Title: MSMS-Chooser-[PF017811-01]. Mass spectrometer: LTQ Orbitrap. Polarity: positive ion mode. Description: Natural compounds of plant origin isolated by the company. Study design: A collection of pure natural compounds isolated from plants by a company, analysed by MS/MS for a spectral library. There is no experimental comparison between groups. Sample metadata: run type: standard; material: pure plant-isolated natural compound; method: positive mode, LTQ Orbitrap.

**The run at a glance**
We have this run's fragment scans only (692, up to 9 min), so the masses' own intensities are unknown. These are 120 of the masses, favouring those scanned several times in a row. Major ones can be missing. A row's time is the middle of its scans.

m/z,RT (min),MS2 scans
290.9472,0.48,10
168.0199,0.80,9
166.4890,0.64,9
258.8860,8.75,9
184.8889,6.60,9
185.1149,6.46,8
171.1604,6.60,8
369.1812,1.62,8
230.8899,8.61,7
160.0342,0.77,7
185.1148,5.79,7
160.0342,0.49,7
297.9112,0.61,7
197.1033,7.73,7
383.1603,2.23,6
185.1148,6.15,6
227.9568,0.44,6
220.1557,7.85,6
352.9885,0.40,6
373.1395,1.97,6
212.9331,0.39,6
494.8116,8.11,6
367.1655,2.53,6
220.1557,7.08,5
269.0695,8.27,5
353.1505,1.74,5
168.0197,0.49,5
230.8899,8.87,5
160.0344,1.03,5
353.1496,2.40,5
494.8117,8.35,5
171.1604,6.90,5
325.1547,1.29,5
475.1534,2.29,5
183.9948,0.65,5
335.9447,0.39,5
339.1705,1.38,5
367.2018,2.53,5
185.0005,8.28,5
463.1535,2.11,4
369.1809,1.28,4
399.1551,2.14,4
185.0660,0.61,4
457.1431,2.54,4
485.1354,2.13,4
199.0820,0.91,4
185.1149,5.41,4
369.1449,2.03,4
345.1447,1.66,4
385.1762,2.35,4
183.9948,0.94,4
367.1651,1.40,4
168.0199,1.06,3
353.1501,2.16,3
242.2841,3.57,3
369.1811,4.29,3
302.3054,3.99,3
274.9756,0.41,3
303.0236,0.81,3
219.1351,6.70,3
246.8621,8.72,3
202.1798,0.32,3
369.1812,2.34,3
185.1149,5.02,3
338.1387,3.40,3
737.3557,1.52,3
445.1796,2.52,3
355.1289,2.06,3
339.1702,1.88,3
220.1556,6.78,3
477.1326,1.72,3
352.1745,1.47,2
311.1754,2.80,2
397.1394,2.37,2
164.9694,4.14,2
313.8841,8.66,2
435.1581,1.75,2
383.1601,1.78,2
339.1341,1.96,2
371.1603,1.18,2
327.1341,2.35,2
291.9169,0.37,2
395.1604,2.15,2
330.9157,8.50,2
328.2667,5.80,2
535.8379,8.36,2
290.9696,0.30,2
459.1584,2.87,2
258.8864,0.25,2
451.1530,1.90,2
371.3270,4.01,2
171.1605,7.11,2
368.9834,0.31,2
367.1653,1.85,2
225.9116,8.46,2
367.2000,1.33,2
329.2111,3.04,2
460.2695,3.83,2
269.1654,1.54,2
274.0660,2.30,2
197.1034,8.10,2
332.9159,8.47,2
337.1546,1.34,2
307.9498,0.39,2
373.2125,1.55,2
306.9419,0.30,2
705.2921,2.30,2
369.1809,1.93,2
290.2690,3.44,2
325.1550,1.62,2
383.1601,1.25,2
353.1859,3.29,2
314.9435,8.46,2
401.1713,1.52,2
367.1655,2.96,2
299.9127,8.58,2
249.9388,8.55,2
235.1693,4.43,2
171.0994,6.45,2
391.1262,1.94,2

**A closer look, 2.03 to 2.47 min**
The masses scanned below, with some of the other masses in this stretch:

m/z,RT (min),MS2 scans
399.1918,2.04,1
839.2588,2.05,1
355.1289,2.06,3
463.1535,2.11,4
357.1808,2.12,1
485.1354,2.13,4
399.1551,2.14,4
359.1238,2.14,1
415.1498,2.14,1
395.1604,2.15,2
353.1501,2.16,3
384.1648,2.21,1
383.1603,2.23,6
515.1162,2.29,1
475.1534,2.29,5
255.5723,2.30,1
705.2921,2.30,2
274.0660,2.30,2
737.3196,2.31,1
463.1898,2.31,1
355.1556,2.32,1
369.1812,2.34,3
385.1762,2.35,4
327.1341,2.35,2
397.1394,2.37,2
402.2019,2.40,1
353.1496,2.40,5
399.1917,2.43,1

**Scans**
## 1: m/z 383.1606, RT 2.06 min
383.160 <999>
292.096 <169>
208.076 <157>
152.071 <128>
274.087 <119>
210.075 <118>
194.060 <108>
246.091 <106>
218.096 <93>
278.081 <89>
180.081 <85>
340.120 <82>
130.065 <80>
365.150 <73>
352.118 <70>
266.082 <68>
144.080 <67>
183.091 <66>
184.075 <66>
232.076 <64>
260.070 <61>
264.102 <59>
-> Precursor loses H2O to 365.150, CH5N to 352.118, C8H13NO5 to 180.081. Tentative formulas, best first: C21H23N2O5+, score 0.88. If right, neutral C21H22N2O5, [M+H]+. If C21H23N2O5+: assigned product ions: 365.150 C21H21N2O4+, 352.118 C20H18NO5+, 292.096 C18H14NO3+, 278.081 C17H12NO3+, 274.087 C18H12NO2+, 266.082 C16H12NO3+, 264.102 C17H14NO2+, 246.091 C17H12NO+, 232.076 C16H10NO+, 218.096 C16H12N+, 210.075 C10H12NO4+, 208.076 C14H10NO+, 194.060 C13H8NO+, 184.075 C12H10NO+, 183.091 C12H11N2+, 180.081 C13H10N+, 152.071 C8H10NO2+, 144.080 C10H10N+, 130.065 C9H8N+.

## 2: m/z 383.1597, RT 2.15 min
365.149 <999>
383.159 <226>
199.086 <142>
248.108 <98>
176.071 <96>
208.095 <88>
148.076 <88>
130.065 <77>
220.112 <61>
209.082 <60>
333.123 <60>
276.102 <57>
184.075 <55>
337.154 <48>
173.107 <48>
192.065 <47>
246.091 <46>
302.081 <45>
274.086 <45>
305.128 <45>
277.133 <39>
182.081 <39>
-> C21H23N2O5+; most likely C21H22N2O5 as [M+H]+. No structure assigned. Likely class: Vobasan alkaloids.
Annotated peaks:
  130.065 C9H8N+
  148.076 C9H10NO+
  173.107 C11H13N2+
  176.071 C10H10NO2+
  184.075 C12H10NO+
  192.065 C10H10NO3+
  199.086 C12H11N2O+
  209.082 C11H13O4+
  220.112 C16H14N+
  246.091 C17H12NO+
  248.108 C17H14NO+
  274.086 C18H12NO2+
  276.102 C18H14NO2+
  302.081 C19H12NO3+
  305.128 C19H17N2O2+ (loss of C2H6O3)
  333.123 C20H17N2O3+
  337.154 C20H21N2O3+ (loss of CH2O2)
  365.149 C21H21N2O4+ (loss of H2O)
  383.159 precursor

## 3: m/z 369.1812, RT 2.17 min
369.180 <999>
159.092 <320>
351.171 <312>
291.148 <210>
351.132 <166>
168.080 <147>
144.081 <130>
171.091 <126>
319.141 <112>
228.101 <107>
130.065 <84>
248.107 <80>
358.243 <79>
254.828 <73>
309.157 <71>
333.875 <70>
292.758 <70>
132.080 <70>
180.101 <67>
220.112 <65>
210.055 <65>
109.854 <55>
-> C21H25N2O4+; most likely C21H24N2O4 as [M+H]+. No structure assigned.
Annotated peaks:
  130.065 C9H8N+
  132.080 C9H10N+
  144.081 C10H10N+
  159.092 C10H11N2+
  168.080 C12H10N+
  171.091 C11H11N2+
  180.101 C10H14NO2+
  210.055 C13H8NO2+
  220.112 C16H14N+
  228.101 C14H14NO2+
  248.107 C17H14NO+
  291.148 C19H19N2O+ (loss of C2H6O3)
  351.171 C21H23N2O3+ (loss of H2O)
  369.180 precursor

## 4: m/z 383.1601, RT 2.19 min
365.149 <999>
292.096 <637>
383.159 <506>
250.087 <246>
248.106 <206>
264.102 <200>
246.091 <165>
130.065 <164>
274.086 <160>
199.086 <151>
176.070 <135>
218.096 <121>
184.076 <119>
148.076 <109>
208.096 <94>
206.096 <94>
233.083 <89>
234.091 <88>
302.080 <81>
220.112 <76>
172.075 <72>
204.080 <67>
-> C21H23N2O5+; most likely C21H22N2O5 as [M+H]+. No structure assigned. Likely class: Vobasan alkaloids.
Annotated peaks:
  130.065 C9H8N+
  148.076 C9H10NO+
  172.075 C11H10NO+
  176.070 C10H10NO2+
  184.076 C12H10NO+
  199.086 C12H11N2O+
  204.080 C15H10N+
  206.096 C15H12N+
  208.096 C11H14NO3+
  218.096 C16H12N+
  220.112 C16H14N+
  234.091 C16H12NO+
  246.091 C17H12NO+
  248.106 C17H14NO+
  250.087 C16H12NO2+
  264.102 C17H14NO2+
  274.086 C18H12NO2+
  292.096 C18H14NO3+ (loss of C3H9NO2)
  302.080 C19H12NO3+
  365.149 C21H21N2O4+ (loss of H2O)
  383.159 precursor

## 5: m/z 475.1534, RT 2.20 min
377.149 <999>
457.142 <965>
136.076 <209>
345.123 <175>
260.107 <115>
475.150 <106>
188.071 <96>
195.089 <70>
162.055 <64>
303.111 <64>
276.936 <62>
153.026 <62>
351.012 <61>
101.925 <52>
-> Precursor loses H2O to 457.142. Tentative formulas, best first: C23H27N2O7S+, score 0.54. If right, neutral C23H26N2O7S, [M+H]+. If C23H27N2O7S+: fragments: 457.142 C23H25N2O6S+, 377.149 C22H21N2O4+, 345.123 C21H17N2O3+, 260.107 C18H14NO+, 188.071 C11H10NO2+, 162.055 C9H8NO2+, 136.076 C8H10NO+.

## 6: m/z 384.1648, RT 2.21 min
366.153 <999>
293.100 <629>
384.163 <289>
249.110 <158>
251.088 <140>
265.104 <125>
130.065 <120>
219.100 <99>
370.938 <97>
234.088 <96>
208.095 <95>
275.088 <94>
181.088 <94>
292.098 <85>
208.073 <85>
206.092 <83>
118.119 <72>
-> Tentative composition C21H23N2O5+. What was isolated is the M+1 isotope of that ion.

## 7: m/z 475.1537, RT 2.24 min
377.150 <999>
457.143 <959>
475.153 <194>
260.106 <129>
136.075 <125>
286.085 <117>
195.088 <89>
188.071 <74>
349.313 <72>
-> Precursor loses H2O to 457.143. Tentative formulas, best first: C23H27N2O7S+, score 0.53. If C23H27N2O7S+: fragment formulas: 457.143 C23H25N2O6S+, 377.150 C22H21N2O4+, 260.106 C18H14NO+, 188.071 C11H10NO2+, 136.075 C8H10NO+.

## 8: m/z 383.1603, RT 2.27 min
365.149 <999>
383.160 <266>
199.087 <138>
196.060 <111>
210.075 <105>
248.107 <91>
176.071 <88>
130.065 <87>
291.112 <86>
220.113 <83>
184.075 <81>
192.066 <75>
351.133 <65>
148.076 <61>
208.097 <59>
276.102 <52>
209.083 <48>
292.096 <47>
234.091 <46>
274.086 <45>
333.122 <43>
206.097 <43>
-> C21H23N2O5+; most likely C21H22N2O5 as [M+H]+. No structure assigned. Likely class: Vobasan alkaloids.
Annotated peaks:
  130.065 C9H8N+
  148.076 C9H10NO+
  176.071 C10H10NO2+
  184.075 C12H10NO+
  192.066 C10H10NO3+
  196.060 C9H10NO4+
  199.087 C12H11N2O+
  206.097 C15H12N+
  208.097 C11H14NO3+
  210.075 C10H12NO4+
  220.113 C16H14N+
  234.091 C16H12NO+
  248.107 C17H14NO+
  274.086 C18H12NO2+
  276.102 C18H14NO2+
  291.112 C18H15N2O2+ (loss of C3H8O3)
  292.096 C18H14NO3+ (loss of C3H9NO2)
  333.122 C20H17N2O3+
  351.133 C20H19N2O4+ (loss of CH4O)
  365.149 C21H21N2O4+ (loss of H2O)
  383.160 precursor

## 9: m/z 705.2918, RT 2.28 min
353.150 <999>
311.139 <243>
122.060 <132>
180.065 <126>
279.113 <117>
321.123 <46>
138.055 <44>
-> C40H41N4O8+; most likely C20H20N2O4 as [2M+H]+. No structure assigned. This ion alone may not settle the call.
Annotated peaks:
  122.060 C7H8NO+
  138.055 C7H8NO2+
  180.065 C9H10NO3+
  279.113 C17H15N2O2+
  311.139 C18H19N2O3+
  321.123 C19H17N2O3+
  353.150 C20H21N2O4+

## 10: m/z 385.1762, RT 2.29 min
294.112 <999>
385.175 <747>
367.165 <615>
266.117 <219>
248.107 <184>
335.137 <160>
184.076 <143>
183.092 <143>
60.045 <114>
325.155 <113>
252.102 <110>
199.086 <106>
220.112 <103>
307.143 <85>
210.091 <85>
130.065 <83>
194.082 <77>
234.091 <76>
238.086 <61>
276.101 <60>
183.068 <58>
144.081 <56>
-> C21H25N2O5+; most likely C21H24N2O5 as [M+H]+. No structure assigned.
Annotated peaks:
  60.045 C2H6NO+
  130.065 C9H8N+
  144.081 C10H10N+
  183.092 C12H11N2+
  184.076 C12H10NO+
  194.082 C10H12NO3+
  199.086 C12H11N2O+
  210.091 C14H12NO+
  220.112 C16H14N+
  234.091 C16H12NO+
  238.086 C15H12NO2+
  248.107 C17H14NO+
  252.102 C16H14NO2+
  266.117 C17H16NO2+
  276.101 C18H14NO2+
  294.112 C18H16NO3+ (loss of C3H9NO2)
  307.143 C19H19N2O2+ (loss of C2H6O3)
  325.155 C19H21N2O3+ (loss of C2H4O2)
  335.137 C20H19N2O3+
  367.165 C21H23N2O4+ (loss of H2O)
  385.175 precursor

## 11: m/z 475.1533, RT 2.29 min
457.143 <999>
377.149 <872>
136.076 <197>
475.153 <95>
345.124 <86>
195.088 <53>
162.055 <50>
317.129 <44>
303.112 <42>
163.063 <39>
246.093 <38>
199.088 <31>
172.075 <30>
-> Precursor loses H2O to 457.143. Fragments with one fitting formula: 136.076 C8H10NO+. Commonly read as 136.076 (tyrosine immonium), though other structures fit.

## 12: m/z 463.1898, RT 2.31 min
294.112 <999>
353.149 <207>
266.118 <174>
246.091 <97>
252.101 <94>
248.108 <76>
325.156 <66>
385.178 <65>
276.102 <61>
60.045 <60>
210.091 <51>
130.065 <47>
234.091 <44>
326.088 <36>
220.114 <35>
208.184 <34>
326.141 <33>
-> Tentative formulas, best first: C23H31N2O6S+, score 0.17.

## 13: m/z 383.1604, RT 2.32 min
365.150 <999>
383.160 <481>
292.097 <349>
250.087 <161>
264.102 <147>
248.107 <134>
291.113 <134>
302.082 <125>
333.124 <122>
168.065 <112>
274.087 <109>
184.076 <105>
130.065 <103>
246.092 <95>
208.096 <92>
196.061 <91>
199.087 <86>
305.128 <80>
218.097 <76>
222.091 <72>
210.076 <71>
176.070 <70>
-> C21H23N2O5+; most likely C21H22N2O5 as [M+H]+. No structure assigned. Likely class: Vobasan alkaloids.
Annotated peaks:
  130.065 C9H8N+
  168.065 C8H10NO3+
  176.070 C10H10NO2+
  184.076 C12H10NO+
  196.061 C9H10NO4+
  199.087 C12H11N2O+
  208.096 C11H14NO3+
  210.076 C10H12NO4+
  218.097 C16H12N+
  222.091 C15H12NO+
  246.092 C17H12NO+
  248.107 C17H14NO+
  250.087 C16H12NO2+
  264.102 C17H14NO2+
  274.087 C18H12NO2+
  291.113 C18H15N2O2+ (loss of C3H8O3)
  292.097 C18H14NO3+ (loss of C3H9NO2)
  302.082 C19H12NO3+
  305.128 C19H17N2O2+ (loss of C2H6O3)
  333.124 C20H17N2O3+
  365.150 C21H21N2O4+ (loss of H2O)
  383.160 precursor

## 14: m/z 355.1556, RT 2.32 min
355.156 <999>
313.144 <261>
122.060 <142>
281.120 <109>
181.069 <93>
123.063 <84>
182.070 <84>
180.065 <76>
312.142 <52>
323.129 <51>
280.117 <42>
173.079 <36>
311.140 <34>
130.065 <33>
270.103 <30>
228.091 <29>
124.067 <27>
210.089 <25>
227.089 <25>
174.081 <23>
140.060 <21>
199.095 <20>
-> Tentative composition C20H21N2O4+. What was isolated is the M+2 isotope of that ion.

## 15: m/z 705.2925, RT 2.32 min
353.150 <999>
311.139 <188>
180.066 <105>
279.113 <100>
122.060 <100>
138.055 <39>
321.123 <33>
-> C40H41N4O8+; most likely C20H20N2O4 as [2M+H]+. No structure assigned. This ion alone may not settle the call.
Annotated peaks:
  122.060 C7H8NO+
  180.066 C9H10NO3+
  279.113 C17H15N2O2+
  311.139 C18H19N2O3+
  353.150 C20H21N2O4+

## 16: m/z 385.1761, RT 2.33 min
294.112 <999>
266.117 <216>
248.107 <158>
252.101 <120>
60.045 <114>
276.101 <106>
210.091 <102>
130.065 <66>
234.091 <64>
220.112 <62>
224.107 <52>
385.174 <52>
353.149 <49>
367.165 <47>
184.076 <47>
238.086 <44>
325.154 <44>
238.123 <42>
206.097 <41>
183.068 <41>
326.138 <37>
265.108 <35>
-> C21H25N2O5+; most likely C21H24N2O5 as [M+H]+. No structure assigned.
Annotated peaks:
  60.045 C2H6NO+
  130.065 C9H8N+
  184.076 C12H10NO+
  206.097 C15H12N+
  210.091 C14H12NO+
  220.112 C16H14N+
  224.107 C15H14NO+
  234.091 C16H12NO+
  238.086 C15H12NO2+
  238.123 C16H16NO+
  248.107 C17H14NO+
  252.101 C16H14NO2+
  266.117 C17H16NO2+
  276.101 C18H14NO2+
  294.112 C18H16NO3+ (loss of C3H9NO2)
  325.154 C19H21N2O3+ (loss of C2H4O2)
  353.149 C20H21N2O4+ (loss of CH4O)
  367.165 C21H23N2O4+ (loss of H2O)
  385.174 precursor

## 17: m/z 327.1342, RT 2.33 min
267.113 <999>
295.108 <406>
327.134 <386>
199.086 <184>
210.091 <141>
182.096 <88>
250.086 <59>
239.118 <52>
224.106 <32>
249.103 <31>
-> C18H19N2O4+; most likely C18H18N2O4 as [M+H]+. No structure assigned.
Annotated peaks:
  182.096 C13H12N+
  199.086 C12H11N2O+
  210.091 C14H12NO+
  239.118 C15H15N2O+ (loss of C3H4O3)
  250.086 C16H12NO2+ (loss of C2H7NO2)
  267.113 C16H15N2O2+ (loss of C2H4O2)
  295.108 C17H15N2O3+ (loss of CH4O)
  327.134 precursor

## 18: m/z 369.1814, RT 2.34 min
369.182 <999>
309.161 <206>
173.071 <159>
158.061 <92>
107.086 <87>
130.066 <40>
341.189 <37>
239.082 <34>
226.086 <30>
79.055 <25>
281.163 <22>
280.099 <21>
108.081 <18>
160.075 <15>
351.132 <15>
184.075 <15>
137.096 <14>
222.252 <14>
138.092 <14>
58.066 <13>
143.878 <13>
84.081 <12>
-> C21H25N2O4+; most likely C21H24N2O4 as [M+H]+. No structure assigned.
Annotated peaks:
  58.066 C3H8N+
  79.055 C6H7+
  84.081 C5H10N+
  107.086 C8H11+
  108.081 C7H10N+
  130.066 C9H8N+
  137.096 C9H13O+
  138.092 C8H12NO+
  158.061 C10H8NO+
  160.075 C10H10NO+
  173.071 C10H9N2O+
  184.075 C12H10NO+
  226.086 C14H12NO2+
  239.082 C14H11N2O2+
  281.163 C18H21N2O+ (loss of C3H4O3)
  309.161 C19H21N2O2+ (loss of C2H4O2)
  369.182 precursor

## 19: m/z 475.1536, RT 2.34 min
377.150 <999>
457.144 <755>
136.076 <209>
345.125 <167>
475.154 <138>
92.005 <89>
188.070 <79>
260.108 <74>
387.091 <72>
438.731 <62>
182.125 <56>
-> Precursor loses H2O to 457.144. Fragments with one fitting formula: 136.076 C8H10NO+. Commonly read as 136.076 (tyrosine immonium), though other structures fit.

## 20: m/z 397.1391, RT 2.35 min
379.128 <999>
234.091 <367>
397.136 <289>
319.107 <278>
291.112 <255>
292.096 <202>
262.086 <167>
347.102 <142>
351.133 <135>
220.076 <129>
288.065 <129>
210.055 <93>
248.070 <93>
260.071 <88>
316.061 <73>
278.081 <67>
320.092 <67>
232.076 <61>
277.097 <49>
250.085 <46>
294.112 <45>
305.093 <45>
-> C21H21N2O6+; most likely C21H20N2O6 as [M+H]+. No structure assigned.
Annotated peaks:
  210.055 C13H8NO2+
  220.076 C15H10NO+
  232.076 C16H10NO+
  234.091 C16H12NO+
  248.070 C16H10NO2+
  250.085 C16H12NO2+
  260.071 C17H10NO2+
  262.086 C17H12NO2+
  277.097 C17H13N2O2+
  278.081 C17H12NO3+
  288.065 C18H10NO3+
  291.112 C18H15N2O2+
  292.096 C18H14NO3+
  294.112 C18H16NO3+
  305.093 C18H13N2O3+ (loss of C3H8O3)
  316.061 C19H10NO4+
  319.107 C19H15N2O3+ (loss of C2H6O3)
  320.092 C19H14NO4+ (loss of C2H7NO2)
  347.102 C20H15N2O4+
  351.133 C20H19N2O4+ (loss of CH2O2)
  379.128 C21H19N2O5+ (loss of H2O)
  397.136 precursor

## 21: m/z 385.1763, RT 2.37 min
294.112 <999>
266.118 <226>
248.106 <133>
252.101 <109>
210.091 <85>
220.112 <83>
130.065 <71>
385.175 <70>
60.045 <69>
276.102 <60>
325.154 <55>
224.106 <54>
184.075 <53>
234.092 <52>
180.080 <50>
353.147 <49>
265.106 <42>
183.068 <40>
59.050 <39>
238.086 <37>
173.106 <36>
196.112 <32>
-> C21H25N2O5+; most likely C21H24N2O5 as [M+H]+. No structure assigned.
Annotated peaks:
  60.045 C2H6NO+
  130.065 C9H8N+
  180.080 C13H10N+
  184.075 C12H10NO+
  210.091 C14H12NO+
  220.112 C16H14N+
  224.106 C15H14NO+
  234.092 C16H12NO+
  248.106 C17H14NO+
  252.101 C16H14NO2+
  265.106 C14H17O5+
  266.118 C17H16NO2+
  276.102 C18H14NO2+
  294.112 C18H16NO3+ (loss of C3H9NO2)
  325.154 C19H21N2O3+ (loss of C2H4O2)
  385.175 precursor

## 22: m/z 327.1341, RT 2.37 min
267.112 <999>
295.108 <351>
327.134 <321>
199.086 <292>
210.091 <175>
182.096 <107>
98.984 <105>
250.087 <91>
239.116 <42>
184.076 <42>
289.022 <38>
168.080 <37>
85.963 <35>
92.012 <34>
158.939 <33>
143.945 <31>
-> C18H19N2O4+; most likely C18H18N2O4 as [M+H]+. No structure assigned.
Annotated peaks:
  182.096 C13H12N+
  184.076 C12H10NO+
  199.086 C12H11N2O+
  210.091 C14H12NO+
  250.087 C16H12NO2+ (loss of C2H7NO2)
  267.112 C16H15N2O2+ (loss of C2H4O2)
  295.108 C17H15N2O3+ (loss of CH4O)
  327.134 precursor

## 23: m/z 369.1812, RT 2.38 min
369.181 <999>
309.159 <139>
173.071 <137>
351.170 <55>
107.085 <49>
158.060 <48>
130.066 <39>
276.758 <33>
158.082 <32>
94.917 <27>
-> C21H25N2O4+; most likely C21H24N2O4 as [M+H]+. No structure assigned.
Annotated peaks:
  107.085 C8H11+
  130.066 C9H8N+
  158.060 C10H8NO+
  173.071 C10H9N2O+
  309.159 C19H21N2O2+ (loss of C2H4O2)
  351.170 C21H23N2O3+ (loss of H2O)
  369.181 precursor
Candidates for C21H24N2O4 [M+H]+, with the chance of each:
  CCC1CC2CC3(C(=O)OC)C4=Nc5ccccc5C4(O)CCN(C2=O)C13 (29%)
  CCC12CCCN3CC(=O)c4c(n(c5ccccc45)C(O)(C(=O)OC)C1)C32 (6%)
  COC(=O)C12CC3CC(CCO)C1N(CC=C1C2=Nc2ccc(O)cc21)C3 (3%)
  CCC1CC2CN3C(O)C(=O)c4c([nH]c5ccccc45)C(C(=O)OC)(C2)C13 (3%)
  none of these (59%)

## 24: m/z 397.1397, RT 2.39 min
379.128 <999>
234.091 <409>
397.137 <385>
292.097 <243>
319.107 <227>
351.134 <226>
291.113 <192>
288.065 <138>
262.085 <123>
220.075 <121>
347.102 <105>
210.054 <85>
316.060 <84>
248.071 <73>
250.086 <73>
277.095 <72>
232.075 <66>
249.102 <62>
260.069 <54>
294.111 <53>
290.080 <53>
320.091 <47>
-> C21H21N2O6+; most likely C21H20N2O6 as [M+H]+. No structure assigned.
Annotated peaks:
  210.054 C13H8NO2+
  220.075 C15H10NO+
  232.075 C16H10NO+
  234.091 C16H12NO+
  248.071 C16H10NO2+
  249.102 C16H13N2O+
  250.086 C16H12NO2+
  260.069 C17H10NO2+
  262.085 C17H12NO2+
  288.065 C18H10NO3+
  290.080 C18H12NO3+
  291.113 C18H15N2O2+
  292.097 C18H14NO3+
  316.060 C19H10NO4+
  319.107 C19H15N2O3+ (loss of C2H6O3)
  320.091 C19H14NO4+ (loss of C2H7NO2)
  347.102 C20H15N2O4+
  351.134 C20H19N2O4+ (loss of CH2O2)
  379.128 C21H19N2O5+ (loss of H2O)
  397.137 precursor

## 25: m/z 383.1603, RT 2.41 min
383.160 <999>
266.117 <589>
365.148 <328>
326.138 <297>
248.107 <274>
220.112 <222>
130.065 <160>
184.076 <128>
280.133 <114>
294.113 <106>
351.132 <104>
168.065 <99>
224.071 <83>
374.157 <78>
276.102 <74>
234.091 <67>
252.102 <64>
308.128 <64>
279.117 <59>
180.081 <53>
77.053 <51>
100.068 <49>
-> C21H23N2O5+; most likely C21H22N2O5 as [M+H]+. No structure assigned.
Annotated peaks:
  130.065 C9H8N+
  168.065 C8H10NO3+
  180.081 C13H10N+
  184.076 C12H10NO+
  220.112 C16H14N+
  224.071 C14H10NO2+
  234.091 C16H12NO+
  248.107 C17H14NO+
  252.102 C16H14NO2+
  266.117 C17H16NO2+
  276.102 C18H14NO2+
  280.133 C18H18NO2+
  294.113 C18H16NO3+ (loss of C3H7NO2)
  308.128 C19H18NO3+ (loss of C2H5NO2)
  326.138 C19H20NO4+ (loss of C2H3NO)
  351.132 C20H19N2O4+ (loss of CH4O)
  365.148 C21H21N2O4+ (loss of H2O)
  383.160 precursor
Candidates for C21H22N2O5 [M+H]+, with the chance of each:
  COC(=O)C1C2CC(=O)c3[nH]c4ccccc4c3CC1N(C)CC2=CC(=O)O (in silico) (13%)
  CCC12CC3(C(=O)OC)OC1C(O)C(=O)N1CCc4c(n3c3ccccc43)C12 (10%)
  none of these (77%)

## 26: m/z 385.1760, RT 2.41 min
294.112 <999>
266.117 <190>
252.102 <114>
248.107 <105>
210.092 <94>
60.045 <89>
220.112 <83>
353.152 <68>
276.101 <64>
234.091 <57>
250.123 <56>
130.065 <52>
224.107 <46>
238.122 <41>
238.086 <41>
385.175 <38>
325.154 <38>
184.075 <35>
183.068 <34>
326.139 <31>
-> C21H25N2O5+; most likely C21H24N2O5 as [M+H]+. No structure assigned.
Annotated peaks:
  60.045 C2H6NO+
  130.065 C9H8N+
  210.092 C14H12NO+
  220.112 C16H14N+
  224.107 C15H14NO+
  234.091 C16H12NO+
  238.086 C15H12NO2+
  238.122 C16H16NO+
  248.107 C17H14NO+
  250.123 C17H16NO+
  252.102 C16H14NO2+
  266.117 C17H16NO2+
  276.101 C18H14NO2+
  294.112 C18H16NO3+ (loss of C3H9NO2)
  385.175 precursor

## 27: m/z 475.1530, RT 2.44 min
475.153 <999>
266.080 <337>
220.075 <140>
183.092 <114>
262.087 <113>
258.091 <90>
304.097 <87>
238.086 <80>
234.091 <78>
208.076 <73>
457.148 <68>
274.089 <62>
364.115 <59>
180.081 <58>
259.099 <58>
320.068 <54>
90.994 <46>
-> Tentative composition C23H27N2O7S+. This ion alone may not settle the call.
Annotated peaks:
  180.081 C13H10N+
  183.092 C12H11N2+
  208.076 C14H10NO+
  220.075 C15H10NO+
  234.091 C16H12NO+
  238.086 C15H12NO2+
  258.091 C18H12NO+
  266.080 C16H12NO3+
  274.089 C15H16NO2S+
  304.097 C19H14NO3+
  320.068 C11H16N2O7S+•
  475.153 precursor

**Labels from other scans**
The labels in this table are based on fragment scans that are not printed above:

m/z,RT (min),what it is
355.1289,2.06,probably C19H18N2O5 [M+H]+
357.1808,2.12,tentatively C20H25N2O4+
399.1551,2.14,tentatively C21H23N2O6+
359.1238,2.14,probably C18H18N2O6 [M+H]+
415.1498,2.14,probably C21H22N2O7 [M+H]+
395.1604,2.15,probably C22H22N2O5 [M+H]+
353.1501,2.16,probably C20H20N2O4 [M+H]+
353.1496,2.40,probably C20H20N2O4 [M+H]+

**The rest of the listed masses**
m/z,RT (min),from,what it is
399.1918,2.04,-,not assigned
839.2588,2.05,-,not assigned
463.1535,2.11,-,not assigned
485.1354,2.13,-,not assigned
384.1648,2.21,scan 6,perhaps an isotope peak of C21H23N2O5+
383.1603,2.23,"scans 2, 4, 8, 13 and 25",probably C21H22N2O5 [M+H]+
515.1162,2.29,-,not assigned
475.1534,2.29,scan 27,tentatively C23H27N2O7S+
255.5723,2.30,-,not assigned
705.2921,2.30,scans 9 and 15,probably C20H20N2O4 [2M+H]+
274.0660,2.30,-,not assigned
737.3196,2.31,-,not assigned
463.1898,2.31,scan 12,not assigned
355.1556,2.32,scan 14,perhaps an isotope peak of C20H21N2O4+
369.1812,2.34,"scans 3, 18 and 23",probably C21H24N2O4 [M+H]+
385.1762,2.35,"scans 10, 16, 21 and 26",probably C21H24N2O5 [M+H]+
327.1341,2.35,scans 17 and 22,probably C18H18N2O4 [M+H]+
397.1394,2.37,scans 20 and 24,probably C21H20N2O6 [M+H]+
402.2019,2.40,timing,probably [M+NH4]+ of the molecule that gives 385.1762 (C21H24N2O5)
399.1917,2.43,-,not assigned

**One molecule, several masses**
- At 2.35 min, 2 masses probably come from one molecule, C21H24N2O5: 385.1762 [M+H]+ and 402.2019 [M+NH4]+.